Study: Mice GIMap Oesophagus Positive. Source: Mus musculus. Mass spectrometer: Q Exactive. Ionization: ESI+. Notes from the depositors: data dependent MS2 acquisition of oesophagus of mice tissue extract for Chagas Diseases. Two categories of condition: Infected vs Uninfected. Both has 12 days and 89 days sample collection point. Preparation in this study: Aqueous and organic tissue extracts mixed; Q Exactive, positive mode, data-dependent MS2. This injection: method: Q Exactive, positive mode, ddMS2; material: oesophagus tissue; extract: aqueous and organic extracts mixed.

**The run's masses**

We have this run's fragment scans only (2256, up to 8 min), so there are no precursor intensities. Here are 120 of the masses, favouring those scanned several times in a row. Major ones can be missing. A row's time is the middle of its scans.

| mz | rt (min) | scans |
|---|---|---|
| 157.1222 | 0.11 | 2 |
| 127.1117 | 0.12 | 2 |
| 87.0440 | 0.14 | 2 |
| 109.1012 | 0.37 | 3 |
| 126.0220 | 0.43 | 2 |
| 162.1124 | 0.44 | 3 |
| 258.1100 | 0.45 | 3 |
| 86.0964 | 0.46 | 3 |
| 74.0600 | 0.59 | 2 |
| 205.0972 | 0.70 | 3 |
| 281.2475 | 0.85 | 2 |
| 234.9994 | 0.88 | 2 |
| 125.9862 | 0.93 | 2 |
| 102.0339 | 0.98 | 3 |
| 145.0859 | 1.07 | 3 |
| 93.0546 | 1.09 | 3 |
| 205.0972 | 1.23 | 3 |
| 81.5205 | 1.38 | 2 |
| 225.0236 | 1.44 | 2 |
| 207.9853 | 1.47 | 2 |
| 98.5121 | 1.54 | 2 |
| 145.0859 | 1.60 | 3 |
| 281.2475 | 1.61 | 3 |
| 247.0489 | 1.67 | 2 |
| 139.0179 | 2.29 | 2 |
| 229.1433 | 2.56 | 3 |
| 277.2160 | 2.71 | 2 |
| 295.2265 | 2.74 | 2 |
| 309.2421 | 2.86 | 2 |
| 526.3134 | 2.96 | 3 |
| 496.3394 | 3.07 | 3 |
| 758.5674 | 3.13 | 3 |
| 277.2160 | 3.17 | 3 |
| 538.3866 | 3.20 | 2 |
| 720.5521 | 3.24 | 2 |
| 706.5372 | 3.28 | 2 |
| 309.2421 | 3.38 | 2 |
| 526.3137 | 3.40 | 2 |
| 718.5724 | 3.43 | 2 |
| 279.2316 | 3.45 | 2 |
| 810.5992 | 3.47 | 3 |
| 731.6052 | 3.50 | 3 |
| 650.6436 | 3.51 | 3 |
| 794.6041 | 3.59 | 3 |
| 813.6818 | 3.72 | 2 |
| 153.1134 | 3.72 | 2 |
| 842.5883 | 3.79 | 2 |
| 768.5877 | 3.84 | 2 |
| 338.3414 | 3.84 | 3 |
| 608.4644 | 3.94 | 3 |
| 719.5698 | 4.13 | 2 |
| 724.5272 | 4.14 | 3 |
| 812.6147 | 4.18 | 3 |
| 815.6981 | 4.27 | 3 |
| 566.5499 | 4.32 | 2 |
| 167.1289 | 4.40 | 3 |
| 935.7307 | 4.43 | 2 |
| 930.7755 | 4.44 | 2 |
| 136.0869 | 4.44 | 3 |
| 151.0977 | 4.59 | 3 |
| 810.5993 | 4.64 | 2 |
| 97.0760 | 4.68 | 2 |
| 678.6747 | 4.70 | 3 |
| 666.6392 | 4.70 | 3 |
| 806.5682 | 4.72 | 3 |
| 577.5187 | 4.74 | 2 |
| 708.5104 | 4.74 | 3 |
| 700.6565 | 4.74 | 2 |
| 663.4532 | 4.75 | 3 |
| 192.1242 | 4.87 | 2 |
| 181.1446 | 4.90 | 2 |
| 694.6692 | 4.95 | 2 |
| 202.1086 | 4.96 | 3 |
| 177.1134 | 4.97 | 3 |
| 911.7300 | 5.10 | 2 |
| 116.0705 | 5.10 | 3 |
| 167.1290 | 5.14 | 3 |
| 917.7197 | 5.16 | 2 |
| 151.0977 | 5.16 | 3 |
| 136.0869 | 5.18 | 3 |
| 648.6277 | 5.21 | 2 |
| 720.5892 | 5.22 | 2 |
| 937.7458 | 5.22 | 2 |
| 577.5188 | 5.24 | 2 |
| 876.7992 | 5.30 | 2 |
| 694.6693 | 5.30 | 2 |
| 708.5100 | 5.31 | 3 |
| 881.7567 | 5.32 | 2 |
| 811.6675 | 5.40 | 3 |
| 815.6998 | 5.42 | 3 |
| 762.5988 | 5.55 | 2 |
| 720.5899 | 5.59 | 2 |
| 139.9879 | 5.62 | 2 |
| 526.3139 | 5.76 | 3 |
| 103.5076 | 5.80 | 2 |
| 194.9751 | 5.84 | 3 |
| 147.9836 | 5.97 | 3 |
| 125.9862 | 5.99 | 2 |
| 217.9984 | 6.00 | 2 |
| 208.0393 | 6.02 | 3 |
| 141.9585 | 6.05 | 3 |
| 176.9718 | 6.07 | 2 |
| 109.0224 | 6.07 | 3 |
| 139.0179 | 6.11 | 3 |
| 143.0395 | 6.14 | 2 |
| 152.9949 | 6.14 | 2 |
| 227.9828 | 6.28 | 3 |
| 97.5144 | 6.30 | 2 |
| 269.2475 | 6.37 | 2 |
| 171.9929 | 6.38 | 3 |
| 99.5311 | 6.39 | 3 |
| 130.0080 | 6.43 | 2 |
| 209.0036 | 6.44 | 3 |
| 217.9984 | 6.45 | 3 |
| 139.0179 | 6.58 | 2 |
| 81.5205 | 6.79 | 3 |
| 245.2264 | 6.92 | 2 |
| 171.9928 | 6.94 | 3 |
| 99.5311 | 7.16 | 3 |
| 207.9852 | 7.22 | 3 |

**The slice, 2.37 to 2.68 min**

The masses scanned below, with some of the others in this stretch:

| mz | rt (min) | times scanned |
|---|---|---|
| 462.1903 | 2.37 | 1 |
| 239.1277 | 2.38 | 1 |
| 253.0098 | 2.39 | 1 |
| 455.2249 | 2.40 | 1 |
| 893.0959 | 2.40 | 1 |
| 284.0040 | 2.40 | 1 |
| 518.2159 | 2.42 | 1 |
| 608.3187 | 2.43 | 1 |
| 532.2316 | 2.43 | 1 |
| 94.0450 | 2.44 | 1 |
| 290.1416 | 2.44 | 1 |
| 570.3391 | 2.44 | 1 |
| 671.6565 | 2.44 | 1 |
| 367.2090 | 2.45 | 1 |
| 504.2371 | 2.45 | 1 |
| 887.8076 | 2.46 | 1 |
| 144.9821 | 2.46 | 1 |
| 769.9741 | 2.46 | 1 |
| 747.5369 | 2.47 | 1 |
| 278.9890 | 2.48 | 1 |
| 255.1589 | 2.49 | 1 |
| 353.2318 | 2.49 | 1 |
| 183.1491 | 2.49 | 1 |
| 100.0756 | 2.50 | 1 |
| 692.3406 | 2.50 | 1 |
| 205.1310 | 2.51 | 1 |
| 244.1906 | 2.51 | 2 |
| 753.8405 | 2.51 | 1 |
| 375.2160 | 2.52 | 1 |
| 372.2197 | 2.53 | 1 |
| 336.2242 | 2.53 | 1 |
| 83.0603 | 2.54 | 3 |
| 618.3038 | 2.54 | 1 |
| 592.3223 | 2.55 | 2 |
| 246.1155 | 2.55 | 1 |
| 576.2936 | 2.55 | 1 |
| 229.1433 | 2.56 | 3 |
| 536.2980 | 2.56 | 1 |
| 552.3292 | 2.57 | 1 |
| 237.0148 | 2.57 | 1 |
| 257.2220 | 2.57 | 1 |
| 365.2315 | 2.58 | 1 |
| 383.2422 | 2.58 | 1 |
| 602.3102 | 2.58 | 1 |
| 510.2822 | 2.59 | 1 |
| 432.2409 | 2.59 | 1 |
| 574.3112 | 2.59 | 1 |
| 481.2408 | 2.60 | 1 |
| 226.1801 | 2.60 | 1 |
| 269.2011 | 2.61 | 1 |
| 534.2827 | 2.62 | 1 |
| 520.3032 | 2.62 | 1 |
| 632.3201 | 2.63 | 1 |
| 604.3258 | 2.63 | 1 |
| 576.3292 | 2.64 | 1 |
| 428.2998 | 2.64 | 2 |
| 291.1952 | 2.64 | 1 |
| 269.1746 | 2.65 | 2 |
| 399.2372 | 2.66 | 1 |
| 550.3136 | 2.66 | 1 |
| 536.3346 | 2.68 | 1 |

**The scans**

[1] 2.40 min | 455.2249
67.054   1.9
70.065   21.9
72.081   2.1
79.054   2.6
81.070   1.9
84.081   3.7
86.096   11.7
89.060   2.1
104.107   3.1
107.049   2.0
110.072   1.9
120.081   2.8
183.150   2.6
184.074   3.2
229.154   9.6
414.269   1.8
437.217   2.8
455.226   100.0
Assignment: By mass alone: 120.081 C8H10N+, 110.072 C5H8N3+, 107.049 C7H7O+, 104.107 C5H14NO+, 89.060 C4H9O2+, 86.096 C5H12N+, 84.081 C5H10N+, 81.070 C6H9+, 79.054 C6H7+, 72.081 C4H10N+, 70.065 C4H8N+, 67.054 C5H7+. Commonly read as 84.081 (lysine or pipecolate immonium), 70.065 (proline immonium), though other structures fit. Formula candidates: C19H31N6O7+ 0.21.

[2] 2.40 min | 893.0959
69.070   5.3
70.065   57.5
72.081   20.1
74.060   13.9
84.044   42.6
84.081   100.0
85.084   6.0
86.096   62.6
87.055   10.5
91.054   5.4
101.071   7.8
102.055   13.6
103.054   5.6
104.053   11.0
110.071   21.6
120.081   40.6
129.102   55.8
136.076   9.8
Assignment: By mass alone: 136.076 C8H10NO+, 129.102 C6H13N2O+, 120.081 C8H10N+, 110.071 C5H8N3+, 103.054 C8H7+, 102.055 C4H8NO2+, 101.071 C4H9N2O+, 91.054 C7H7+, 87.055 C3H7N2O+, 86.096 C5H12N+, 84.081 C5H10N+, 84.044 C4H6NO+, 74.060 C3H8NO+, 72.081 C4H10N+, 70.065 C4H8N+, 69.070 C5H9+. Commonly read as 120.081 (phenylalanine immonium), 110.071 (histidine immonium), 86.096 (leucine or isoleucine immonium), though other structures fit.

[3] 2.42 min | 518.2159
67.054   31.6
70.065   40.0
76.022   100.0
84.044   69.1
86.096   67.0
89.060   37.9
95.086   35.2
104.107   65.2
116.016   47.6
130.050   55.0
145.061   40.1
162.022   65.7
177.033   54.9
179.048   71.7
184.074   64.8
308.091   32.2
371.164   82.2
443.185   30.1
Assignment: Neutral losses: C2H5NO2 to 443.185. Formula candidates: C22H36N3O9S+ 0.63. Top candidate: [M+H]+ of C22H35N3O9S. If C22H36N3O9S+: fragment formulas: 443.185 C20H31N2O7S+, 371.164 C17H27N2O5S+, 308.091 C10H18N3O6S+, 162.022 C5H8NO3S+, 145.061 C5H9N2O3+, 130.050 C5H8NO3+, 116.016 C4H6NOS+, 104.107 C5H14NO+, 95.086 C7H11+, 89.060 C4H9O2+, 86.096 C5H12N+, 84.044 C4H6NO+, 76.022 C2H6NS+, 70.065 C4H8N+, 67.054 C5H7+. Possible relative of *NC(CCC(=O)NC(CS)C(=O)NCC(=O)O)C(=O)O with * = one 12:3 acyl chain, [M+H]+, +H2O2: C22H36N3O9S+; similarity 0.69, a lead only.

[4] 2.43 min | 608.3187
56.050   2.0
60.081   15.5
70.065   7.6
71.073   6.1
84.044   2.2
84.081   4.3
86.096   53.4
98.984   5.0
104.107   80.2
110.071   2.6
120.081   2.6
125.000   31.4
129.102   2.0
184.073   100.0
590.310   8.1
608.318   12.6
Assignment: Formula candidates: C28H51NO11P+ 0.71; C33H47NNaO8+ 0.25. Top candidate: [M+H]+ of C28H50NO11P. If C28H51NO11P+: assigned ions: 590.310 C28H49NO10P+, 184.073 C5H15NO4P+, 125.000 C2H6O4P+, 104.107 C5H14NO+, 98.984 H4O4P+, 86.096 C5H12N+, 84.081 C5H10N+, 70.065 C4H8N+, 60.081 C3H10N+.

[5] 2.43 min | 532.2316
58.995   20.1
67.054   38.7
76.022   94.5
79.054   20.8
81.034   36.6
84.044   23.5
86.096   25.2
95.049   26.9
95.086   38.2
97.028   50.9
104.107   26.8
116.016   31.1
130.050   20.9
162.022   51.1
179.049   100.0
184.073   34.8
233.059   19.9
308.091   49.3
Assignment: By mass alone: 130.050 C5H8NO3+, 104.107 C5H14NO+, 97.028 C5H5O2+, 95.086 C7H11+, 95.049 C6H7O+, 86.096 C5H12N+, 84.044 C4H6NO+, 81.034 C5H5O+, 79.054 C6H7+, 67.054 C5H7+. Commonly read as 104.107 (choline), 84.044 (glutamate or glutamine fragment), though other structures fit. Formula candidates: C23H38N3O9S+ 0.47.

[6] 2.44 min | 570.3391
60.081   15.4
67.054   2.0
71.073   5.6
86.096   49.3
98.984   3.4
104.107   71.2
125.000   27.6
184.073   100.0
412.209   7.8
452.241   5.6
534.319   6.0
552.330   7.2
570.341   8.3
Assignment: Tentatively the lipid LPC 18:1;O3 (C26H52NO10P, [M+H]+). This scan alone may not settle the call.
Fragment ions: m/z 60.081 C3H10N+; m/z 86.096 C5H12N+; m/z 104.107 C5H14NO+; m/z 125.000 C2H6O4P+; m/z 184.073 C5H15NO4P+; m/z 412.209 C17H35NO8P+; m/z 452.241 C20H39NO8P+; m/z 534.319 C26H49NO8P+ loss of 2 H2O; m/z 552.330 C26H51NO9P+ loss of H2O; m/z 570.341 precursor

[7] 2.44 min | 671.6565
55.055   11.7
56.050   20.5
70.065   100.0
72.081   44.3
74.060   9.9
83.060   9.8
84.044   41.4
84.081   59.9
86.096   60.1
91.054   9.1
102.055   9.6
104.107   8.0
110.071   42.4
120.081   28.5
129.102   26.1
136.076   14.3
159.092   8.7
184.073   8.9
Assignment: By mass alone: 159.092 C10H11N2+, 136.076 C8H10NO+, 129.102 C6H13N2O+, 120.081 C8H10N+, 110.071 C5H8N3+, 104.107 C5H14NO+, 102.055 C4H8NO2+, 91.054 C7H7+, 86.096 C5H12N+, 84.081 C5H10N+, 84.044 C4H6NO+, 83.060 C4H7N2+, 74.060 C3H8NO+, 72.081 C4H10N+, 70.065 C4H8N+, 56.050 C3H6N+, 55.055 C4H7+. Commonly read as 120.081 (phenylalanine immonium), 110.071 (histidine immonium), 84.081 (lysine or pipecolate immonium), though other structures fit.

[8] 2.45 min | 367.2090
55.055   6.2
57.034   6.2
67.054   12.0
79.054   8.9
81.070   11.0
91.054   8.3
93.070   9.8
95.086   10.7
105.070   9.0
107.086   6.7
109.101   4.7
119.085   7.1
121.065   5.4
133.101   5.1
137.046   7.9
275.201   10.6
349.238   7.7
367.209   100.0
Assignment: C18H32NaO6+; most likely C18H32O6 as [M+Na]+. No structure assigned. This scan alone may not settle the call.
Fragment ions: m/z 55.055 C4H7+; m/z 57.034 C3H5O+; m/z 67.054 C5H7+; m/z 79.054 C6H7+; m/z 81.070 C6H9+; m/z 91.054 C7H7+; m/z 93.070 C7H9+; m/z 95.086 C7H11+; m/z 105.070 C8H9+; m/z 107.086 C8H11+; m/z 109.101 C8H13+; m/z 119.085 C9H11+; m/z 121.065 C8H9O+; m/z 133.101 C10H13+; m/z 275.201 C18H27O2+; m/z 367.209 precursor

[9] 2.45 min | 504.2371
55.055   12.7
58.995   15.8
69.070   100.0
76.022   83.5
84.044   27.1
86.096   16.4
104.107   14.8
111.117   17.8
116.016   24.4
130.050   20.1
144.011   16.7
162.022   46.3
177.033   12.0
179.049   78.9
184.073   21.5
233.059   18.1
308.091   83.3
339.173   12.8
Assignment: C22H38N3O8S+; most likely C22H37N3O8S as [M+H]+. No structure assigned. Likely class: Carboxylic acids and derivatives.
Fragment ions: m/z 55.055 C4H7+; m/z 58.995 C2H3S+; m/z 69.070 C5H9+; m/z 76.022 C2H6NS+; m/z 84.044 C4H6NO+; m/z 86.096 C5H12N+; m/z 104.107 C5H14NO+; m/z 111.117 C8H15+; m/z 116.016 C4H6NOS+; m/z 130.050 C5H8NO3+; m/z 144.011 C5H6NO2S+; m/z 162.022 C5H8NO3S+; m/z 308.091 C10H18N3O6S+; m/z 339.173 C17H27N2O3S+

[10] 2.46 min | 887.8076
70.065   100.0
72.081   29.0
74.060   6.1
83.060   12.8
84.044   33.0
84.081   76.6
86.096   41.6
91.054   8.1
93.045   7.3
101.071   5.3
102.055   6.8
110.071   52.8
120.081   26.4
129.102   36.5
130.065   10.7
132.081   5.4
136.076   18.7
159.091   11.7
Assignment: By mass alone: 159.091 C10H11N2+, 136.076 C8H10NO+, 132.081 C9H10N+, 130.065 C9H8N+, 129.102 C6H13N2O+, 120.081 C8H10N+, 110.071 C5H8N3+, 102.055 C4H8NO2+, 101.071 C4H9N2O+, 93.045 C5H5N2+, 91.054 C7H7+, 86.096 C5H12N+, 84.081 C5H10N+, 84.044 C4H6NO+, 83.060 C4H7N2+, 74.060 C3H8NO+, 72.081 C4H10N+, 70.065 C4H8N+. Commonly read as 136.076 (tyrosine immonium), 120.081 (phenylalanine immonium), 110.071 (histidine immonium), though other structures fit.

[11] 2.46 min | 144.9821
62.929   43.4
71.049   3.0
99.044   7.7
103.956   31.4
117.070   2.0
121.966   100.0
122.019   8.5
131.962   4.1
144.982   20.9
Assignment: Likely inorganic or metal-containing ion. This scan alone may not settle the call.

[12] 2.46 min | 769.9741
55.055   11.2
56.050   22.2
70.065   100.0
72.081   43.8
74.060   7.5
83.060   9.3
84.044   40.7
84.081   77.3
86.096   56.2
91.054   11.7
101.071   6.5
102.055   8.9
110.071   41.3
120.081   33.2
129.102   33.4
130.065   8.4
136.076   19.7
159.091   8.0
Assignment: By mass alone: 159.091 C10H11N2+, 136.076 C8H10NO+, 130.065 C9H8N+, 129.102 C6H13N2O+, 120.081 C8H10N+, 110.071 C5H8N3+, 102.055 C4H8NO2+, 101.071 C4H9N2O+, 91.054 C7H7+, 86.096 C5H12N+, 84.081 C5H10N+, 84.044 C4H6NO+, 83.060 C4H7N2+, 74.060 C3H8NO+, 72.081 C4H10N+, 70.065 C4H8N+, 56.050 C3H6N+, 55.055 C4H7+. Commonly read as 136.076 (tyrosine immonium), 120.081 (phenylalanine immonium), 110.071 (histidine immonium), though other structures fit.

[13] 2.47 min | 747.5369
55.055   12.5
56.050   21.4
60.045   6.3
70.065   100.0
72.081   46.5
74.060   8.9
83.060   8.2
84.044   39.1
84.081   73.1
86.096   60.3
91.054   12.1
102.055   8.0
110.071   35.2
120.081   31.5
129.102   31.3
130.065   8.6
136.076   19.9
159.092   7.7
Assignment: By mass alone: 159.092 C10H11N2+, 136.076 C8H10NO+, 130.065 C9H8N+, 129.102 C6H13N2O+, 120.081 C8H10N+, 110.071 C5H8N3+, 102.055 C4H8NO2+, 91.054 C7H7+, 86.096 C5H12N+, 84.081 C5H10N+, 84.044 C4H6NO+, 83.060 C4H7N2+, 74.060 C3H8NO+, 72.081 C4H10N+, 70.065 C4H8N+, 60.045 C2H6NO+, 56.050 C3H6N+, 55.055 C4H7+. Commonly read as 136.076 (tyrosine immonium), 120.081 (phenylalanine immonium), 110.071 (histidine immonium), though other structures fit.

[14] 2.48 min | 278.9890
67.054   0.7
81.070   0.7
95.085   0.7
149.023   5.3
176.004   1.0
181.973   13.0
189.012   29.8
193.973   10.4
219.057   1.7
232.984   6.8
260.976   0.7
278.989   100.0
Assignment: Likely Dehydroluciferin, O=C(O)c1csc(-c2nc3ccc(O)cc3s2)n1 (C11H6N2O3S2, [M+H]+). Likely class: Benzothiazoles.
Ranked candidates for C11H6N2O3S2 [M+H]+: Dehydroluciferin, O=C(O)c1csc(-c2nc3ccc(O)cc3s2)n1, p=73%; not listed, p=27%
Fragment ions: m/z 149.023 C8H5O3+; m/z 181.973 C7H4NOS2+ loss of C4H3NO2; m/z 189.012 C9H5N2OS+ loss of C2H2O2S; m/z 278.989 precursor

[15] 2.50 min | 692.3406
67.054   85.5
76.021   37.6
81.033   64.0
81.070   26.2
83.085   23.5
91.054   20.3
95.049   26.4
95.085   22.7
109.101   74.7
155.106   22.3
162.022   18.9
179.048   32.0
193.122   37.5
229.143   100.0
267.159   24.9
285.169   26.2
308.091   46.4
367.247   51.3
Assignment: By mass alone: 155.106 C9H15O2+, 109.101 C8H13+, 95.085 C7H11+, 95.049 C6H7O+, 91.054 C7H7+, 83.085 C6H11+, 81.070 C6H9+, 81.033 C5H5O+, 67.054 C5H7+. Commonly read as 91.054 (benzyl or tropylium), though other structures fit.

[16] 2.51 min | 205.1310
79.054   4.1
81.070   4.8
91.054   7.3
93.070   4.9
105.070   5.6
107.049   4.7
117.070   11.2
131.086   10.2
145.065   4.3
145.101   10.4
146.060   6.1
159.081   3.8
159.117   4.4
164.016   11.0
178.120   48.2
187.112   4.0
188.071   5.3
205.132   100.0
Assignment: Best ion formula, uncertain: C10H18N2NaO+. This scan alone may not settle the call.
Fragment ions: m/z 79.054 C6H7+; m/z 81.070 C6H9+; m/z 91.054 C7H7+; m/z 93.070 C7H9+; m/z 105.070 C8H9+; m/z 107.049 C7H7O+; m/z 117.070 C9H9+; m/z 131.086 C10H11+; m/z 178.120 C9H17NNaO+ loss of HCN; m/z 205.132 precursor

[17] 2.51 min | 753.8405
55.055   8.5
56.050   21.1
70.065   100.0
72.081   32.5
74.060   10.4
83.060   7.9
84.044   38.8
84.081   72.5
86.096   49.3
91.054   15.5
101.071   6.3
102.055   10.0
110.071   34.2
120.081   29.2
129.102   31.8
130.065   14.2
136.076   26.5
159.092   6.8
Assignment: By mass alone: 159.092 C10H11N2+, 136.076 C8H10NO+, 130.065 C9H8N+, 129.102 C6H13N2O+, 120.081 C8H10N+, 110.071 C5H8N3+, 102.055 C4H8NO2+, 101.071 C4H9N2O+, 91.054 C7H7+, 86.096 C5H12N+, 84.081 C5H10N+, 84.044 C4H6NO+, 83.060 C4H7N2+, 74.060 C3H8NO+, 72.081 C4H10N+, 70.065 C4H8N+, 56.050 C3H6N+, 55.055 C4H7+. Commonly read as 136.076 (tyrosine immonium), 120.081 (phenylalanine immonium), 110.071 (histidine immonium), though other structures fit.

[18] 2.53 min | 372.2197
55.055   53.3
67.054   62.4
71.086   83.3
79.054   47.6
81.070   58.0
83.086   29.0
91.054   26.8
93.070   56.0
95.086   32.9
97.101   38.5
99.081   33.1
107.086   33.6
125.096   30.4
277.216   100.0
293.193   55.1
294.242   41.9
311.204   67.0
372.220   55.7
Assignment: Formula candidates: C19H34NO4S+ 0.89. Top candidate: [M+H]+ of C19H33NO4S. If C19H34NO4S+: fragment formulas: 311.204 C18H31O2S+, 294.242 C18H32NO2+, 293.193 C18H29OS+, 277.216 C18H29O2+, 125.096 C8H13O+, 107.086 C8H11+, 99.081 C6H11O+, 97.101 C7H13+, 95.086 C7H11+, 93.070 C7H9+, 91.054 C7H7+, 83.086 C6H11+, 81.070 C6H9+, 79.054 C6H7+, 71.086 C5H11+, 67.054 C5H7+, 55.055 C4H7+.

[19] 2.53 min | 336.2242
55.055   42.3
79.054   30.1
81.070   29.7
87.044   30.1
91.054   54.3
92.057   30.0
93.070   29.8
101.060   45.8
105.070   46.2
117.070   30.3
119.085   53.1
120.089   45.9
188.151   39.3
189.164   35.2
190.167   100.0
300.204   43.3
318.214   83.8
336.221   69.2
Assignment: Neutral losses: H2O to 318.214, 2 H2O to 300.204, C6H10O4 to 190.167. By mass alone: 119.085 C9H11+, 117.070 C9H9+, 105.070 C8H9+, 101.060 C5H9O2+, 93.070 C7H9+, 91.054 C7H7+, 87.044 C4H7O2+, 81.070 C6H9+, 79.054 C6H7+, 55.055 C4H7+. Commonly read as 91.054 (benzyl or tropylium), though other structures fit.

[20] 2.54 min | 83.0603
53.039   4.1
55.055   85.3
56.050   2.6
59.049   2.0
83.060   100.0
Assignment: C4H7N2+; most likely C4H6N2 as [M+H]+. No structure assigned.

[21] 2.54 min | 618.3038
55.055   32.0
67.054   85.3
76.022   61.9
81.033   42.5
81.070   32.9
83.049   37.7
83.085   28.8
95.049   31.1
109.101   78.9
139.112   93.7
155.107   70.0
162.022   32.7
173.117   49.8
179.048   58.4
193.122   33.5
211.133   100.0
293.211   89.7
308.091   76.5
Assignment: By mass alone: 173.117 C9H17O3+, 155.107 C9H15O2+, 139.112 C9H15O+, 109.101 C8H13+, 95.049 C6H7O+, 83.085 C6H11+, 83.049 C5H7O+, 81.070 C6H9+, 81.033 C5H5O+, 67.054 C5H7+, 55.055 C4H7+.

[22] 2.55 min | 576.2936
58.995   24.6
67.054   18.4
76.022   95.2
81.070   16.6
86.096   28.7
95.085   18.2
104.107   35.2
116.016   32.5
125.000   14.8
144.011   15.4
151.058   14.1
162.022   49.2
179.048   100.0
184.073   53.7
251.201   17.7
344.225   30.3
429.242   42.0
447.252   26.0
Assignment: Neutral losses: C5H7NO3 to 447.252. By mass alone: 104.107 C5H14NO+, 95.085 C7H11+, 86.096 C5H12N+, 81.070 C6H9+, 67.054 C5H7+. Commonly read as 104.107 (choline), though other structures fit. Formula candidates: C26H46N3O9S+ 0.43.

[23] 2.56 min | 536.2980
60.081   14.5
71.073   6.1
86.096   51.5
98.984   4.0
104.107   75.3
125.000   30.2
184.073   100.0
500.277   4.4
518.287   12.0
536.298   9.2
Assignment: Neutral losses: H2O to 518.287. Formula candidates: C25H47NO9P+ 0.67; C27H47KNO7+ 0.17; C30H43NNaO6+ 0.15. Top candidate: [M+H]+ of C25H46NO9P. If C25H47NO9P+: assigned product ions: 518.287 C25H45NO8P+, 500.277 C25H43NO7P+, 184.073 C5H15NO4P+, 125.000 C2H6O4P+, 104.107 C5H14NO+, 98.984 H4O4P+, 86.096 C5H12N+, 60.081 C3H10N+.

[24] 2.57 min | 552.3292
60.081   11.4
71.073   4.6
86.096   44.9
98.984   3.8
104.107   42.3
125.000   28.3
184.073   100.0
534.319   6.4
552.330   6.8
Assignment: Tentatively the lipid LPC 18:2;O2 (C26H50NO9P, [M+H]+).
Fragment ions: m/z 60.081 C3H10N+; m/z 86.096 C5H12N+; m/z 104.107 C5H14NO+; m/z 125.000 C2H6O4P+; m/z 184.073 C5H15NO4P+; m/z 534.319 C26H49NO8P+ loss of H2O; m/z 552.330 precursor

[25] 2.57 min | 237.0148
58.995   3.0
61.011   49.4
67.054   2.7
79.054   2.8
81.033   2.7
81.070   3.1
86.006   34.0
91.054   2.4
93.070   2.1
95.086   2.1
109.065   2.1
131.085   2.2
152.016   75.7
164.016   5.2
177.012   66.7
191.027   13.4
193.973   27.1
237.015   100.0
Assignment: [M+H]+ of C10H8N2OS2; best candidate, uncertain: 2-(4,5-dihydro-1,3-thiazol-2-yl)-1,3-benzothiazol-6-ol, Oc1ccc2nc(C3=NCCS3)sc2c1. Likely class: Benzothiazoles.
Ranked candidates for C10H8N2OS2 [M+H]+: 2-(4,5-dihydro-1,3-thiazol-2-yl)-1,3-benzothiazol-6-ol, Oc1ccc2nc(C3=NCCS3)sc2c1, p=51%; 2-(4,5-dihydro-1,3-thiazol-2-yl)-1,2-benzothiazol-3-one, O=c1c2ccccc2sn1C1=NCCS1, p=4%; 2-(4,5-dihydro-1,3-thiazol-2-yl)-1,3-benzothiazol-4-ol, Oc1cccc2sc(C3=NCCS3)nc12, p=4%; not listed, p=41%
Fragment ions: m/z 61.011 C2H5S+; m/z 86.006 C3H4NS+; m/z 152.016 C7H6NOS+ loss of C3H3NS; m/z 164.016 C8H6NOS+ loss of C2H3NS; m/z 177.012 C8H5N2OS+ loss of C2H4S; m/z 191.027 C9H7N2OS+ loss of CH2S; m/z 237.015 precursor

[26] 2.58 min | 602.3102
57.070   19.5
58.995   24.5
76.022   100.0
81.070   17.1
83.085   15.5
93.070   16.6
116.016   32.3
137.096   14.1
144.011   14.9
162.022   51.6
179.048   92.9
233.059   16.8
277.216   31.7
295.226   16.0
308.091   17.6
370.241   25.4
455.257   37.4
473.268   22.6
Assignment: C28H48N3O9S+; most likely C28H47N3O9S as [M+H]+. No structure assigned. Likely class: Carboxylic acids and derivatives.
Fragment ions: m/z 57.070 C4H9+; m/z 58.995 C2H3S+; m/z 76.022 C2H6NS+; m/z 81.070 C6H9+; m/z 83.085 C6H11+; m/z 93.070 C7H9+; m/z 116.016 C4H6NOS+; m/z 137.096 C9H13O+; m/z 144.011 C5H6NO2S+; m/z 162.022 C5H8NO3S+; m/z 277.216 C18H29O2+; m/z 295.226 C18H31O3+; m/z 370.241 C20H36NO3S+; m/z 455.257 C23H39N2O5S+; m/z 473.268 C23H41N2O6S+

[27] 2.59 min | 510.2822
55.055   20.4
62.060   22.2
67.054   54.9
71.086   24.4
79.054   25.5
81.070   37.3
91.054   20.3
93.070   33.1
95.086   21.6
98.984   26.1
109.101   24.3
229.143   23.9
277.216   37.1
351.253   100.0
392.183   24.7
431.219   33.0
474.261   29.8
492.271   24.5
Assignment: Best ion formula, uncertain: C23H45NO9P+. This ion alone may not settle the call.
Fragment ions: m/z 55.055 C4H7+; m/z 62.060 C2H8NO+; m/z 67.054 C5H7+; m/z 71.086 C5H11+; m/z 79.054 C6H7+; m/z 81.070 C6H9+; m/z 91.054 C7H7+; m/z 93.070 C7H9+; m/z 95.086 C7H11+; m/z 98.984 H4O4P+; m/z 109.101 C8H13+; m/z 229.143 C12H21O4+; m/z 277.216 C18H29O2+; m/z 351.253 C21H35O4+; m/z 392.183 C17H31NO7P+; m/z 431.219 C21H36O7P+; m/z 474.261 C23H41NO7P+ loss of 2 H2O; m/z 492.271 C23H43NO8P+ loss of H2O

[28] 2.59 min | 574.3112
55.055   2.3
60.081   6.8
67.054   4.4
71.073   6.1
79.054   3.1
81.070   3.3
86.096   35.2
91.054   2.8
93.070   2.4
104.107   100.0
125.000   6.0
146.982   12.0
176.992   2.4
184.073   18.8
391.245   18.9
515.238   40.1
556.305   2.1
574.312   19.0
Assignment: Appears at about the same time as scan 24, and together they fit one molecule, C26H50NO9P, as [M+H]+ there and [M+Na]+ here. Tentatively the lipid LPC 18:2;O2 (C26H50NO9P, [M+Na]+).
Fragment ions: m/z 60.081 C3H10N+; m/z 67.054 C5H7+; m/z 86.096 C5H12N+; m/z 104.107 C5H14NO+; m/z 146.982 C2H5NaO4P+; m/z 391.245 C21H36NaO5+; m/z 515.238 C23H41NaO9P+ loss of C3H9N; m/z 574.312 precursor

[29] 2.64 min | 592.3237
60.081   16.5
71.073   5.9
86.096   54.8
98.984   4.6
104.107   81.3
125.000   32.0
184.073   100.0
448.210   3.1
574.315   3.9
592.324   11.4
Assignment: Tentatively 2-(prostaglandin H2)-glycero-3-phosphocholine, CCCCCC(O)C=CC1C2CC(OO2)C1CC=CCCCC(=O)OC(CO)COP(=O)([O-])OCC[N+](C)(C)C or a related isomer (C28H50NO10P, [M+H]+). Likely class: Fatty Acyls.
Ranked candidates for C28H50NO10P [M+H]+: 2-(prostaglandin H2)-glycero-3-phosphocholine, CCCCCC(O)C=CC1C2CC(OO2)C1CC=CCCCC(=O)OC(CO)COP(=O)([O-])OCC[N+](C)(C)C, p=17%; 2-(prostaglandin E2)-glycero-3-phosphocholine, CCCCCC(O)C=CC1C(O)CC(=O)C1CC=CCCCC(=O)OC(CO)COP(=O)([O-])OCC[N+](C)(C)C, p=12%; not listed, p=71%
Fragment ions: m/z 60.081 C3H10N+; m/z 86.096 C5H12N+; m/z 98.984 H4O4P+; m/z 104.107 C5H14NO+; m/z 125.000 C2H6O4P+; m/z 184.073 C5H15NO4P+; m/z 592.324 precursor

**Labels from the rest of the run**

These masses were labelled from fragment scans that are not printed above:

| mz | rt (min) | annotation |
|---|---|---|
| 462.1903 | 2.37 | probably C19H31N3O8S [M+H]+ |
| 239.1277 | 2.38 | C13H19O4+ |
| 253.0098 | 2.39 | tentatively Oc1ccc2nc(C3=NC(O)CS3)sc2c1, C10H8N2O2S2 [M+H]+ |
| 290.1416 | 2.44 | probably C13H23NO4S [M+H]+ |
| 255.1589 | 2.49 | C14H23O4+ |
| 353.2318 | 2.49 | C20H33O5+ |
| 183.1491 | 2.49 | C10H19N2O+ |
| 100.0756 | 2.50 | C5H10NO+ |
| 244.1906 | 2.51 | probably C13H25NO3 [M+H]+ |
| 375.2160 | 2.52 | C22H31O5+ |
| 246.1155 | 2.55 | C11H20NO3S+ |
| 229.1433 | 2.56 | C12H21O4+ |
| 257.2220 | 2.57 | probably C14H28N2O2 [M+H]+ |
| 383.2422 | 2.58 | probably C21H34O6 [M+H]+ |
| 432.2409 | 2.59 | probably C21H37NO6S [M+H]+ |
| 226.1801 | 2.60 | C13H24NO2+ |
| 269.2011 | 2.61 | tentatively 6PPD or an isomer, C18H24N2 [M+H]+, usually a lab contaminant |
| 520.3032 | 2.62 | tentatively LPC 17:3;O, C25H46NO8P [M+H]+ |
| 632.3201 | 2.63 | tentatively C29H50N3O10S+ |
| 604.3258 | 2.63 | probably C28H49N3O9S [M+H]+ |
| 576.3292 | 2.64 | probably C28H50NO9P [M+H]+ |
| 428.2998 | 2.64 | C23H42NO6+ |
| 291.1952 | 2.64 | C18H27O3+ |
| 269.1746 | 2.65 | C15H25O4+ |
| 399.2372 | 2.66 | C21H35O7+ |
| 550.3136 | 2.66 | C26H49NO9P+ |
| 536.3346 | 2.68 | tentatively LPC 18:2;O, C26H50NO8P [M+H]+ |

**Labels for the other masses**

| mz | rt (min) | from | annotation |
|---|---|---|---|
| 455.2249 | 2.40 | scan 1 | unknown |
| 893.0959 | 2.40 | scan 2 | unknown |
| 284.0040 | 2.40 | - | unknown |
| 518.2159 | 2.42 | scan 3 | unknown |
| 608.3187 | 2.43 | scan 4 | unknown |
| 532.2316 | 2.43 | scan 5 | unknown |
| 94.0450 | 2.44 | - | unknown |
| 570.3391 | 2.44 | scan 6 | tentatively LPC 18:1;O3, C26H52NO10P [M+H]+ |
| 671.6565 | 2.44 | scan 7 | unknown |
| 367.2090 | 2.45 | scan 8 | probably C18H32O6 [M+Na]+ |
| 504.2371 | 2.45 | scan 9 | probably C22H37N3O8S [M+H]+ |
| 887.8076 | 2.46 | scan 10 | unknown |
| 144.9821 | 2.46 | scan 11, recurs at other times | probably an inorganic or metal-containing ion (perhaps background, or a peak's tail) |
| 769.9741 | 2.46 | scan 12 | unknown |
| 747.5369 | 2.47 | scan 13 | unknown |
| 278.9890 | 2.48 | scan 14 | likely Dehydroluciferin, C11H6N2O3S2 [M+H]+ |
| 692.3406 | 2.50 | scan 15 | unknown |
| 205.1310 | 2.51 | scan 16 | tentatively C10H18N2NaO+ |
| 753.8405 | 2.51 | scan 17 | unknown |
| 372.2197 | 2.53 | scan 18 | unknown |
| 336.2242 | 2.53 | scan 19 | unknown |
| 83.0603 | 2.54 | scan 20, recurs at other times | probably C4H6N2 [M+H]+ (perhaps background, or a peak's tail) |
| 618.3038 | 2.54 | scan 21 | unknown |
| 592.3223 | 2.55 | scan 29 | tentatively 2-(prostaglandin H2)-glycero-3-phosphocholine or an isomer, C28H50NO10P [M+H]+ |
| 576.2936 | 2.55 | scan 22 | unknown |
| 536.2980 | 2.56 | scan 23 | unknown |
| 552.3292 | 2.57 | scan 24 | tentatively LPC 18:2;O2, C26H50NO9P [M+H]+ |
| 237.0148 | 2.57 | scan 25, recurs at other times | tentatively 2-(4,5-dihydro-1,3-thiazol-2-yl)-1,3-benzothiazol-6-ol, C10H8N2OS2 [M+H]+ (perhaps background, or a peak's tail) |
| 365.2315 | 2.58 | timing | probably [M+H-H2O]+ of the molecule that gives 383.2422 (C21H34O6) |
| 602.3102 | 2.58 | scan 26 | probably C28H47N3O9S [M+H]+ |
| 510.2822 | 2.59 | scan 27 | tentatively C23H45NO9P+ |
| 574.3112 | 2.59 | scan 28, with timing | probably [M+Na]+ of the molecule that gives 552.3292 (tentatively LPC 18:2;O2) |
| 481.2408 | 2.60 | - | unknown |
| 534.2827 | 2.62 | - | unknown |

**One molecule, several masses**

- At 2.57 min, 2 masses probably come from one molecule, tentatively LPC 18:2;O2 (C26H50NO9P): 552.3292 [M+H]+ and 574.3112 [M+Na]+.
- At 2.58 min, 2 masses probably come from one molecule, C21H34O6: 383.2422 [M+H]+ and 365.2315 [M+H-H2O]+.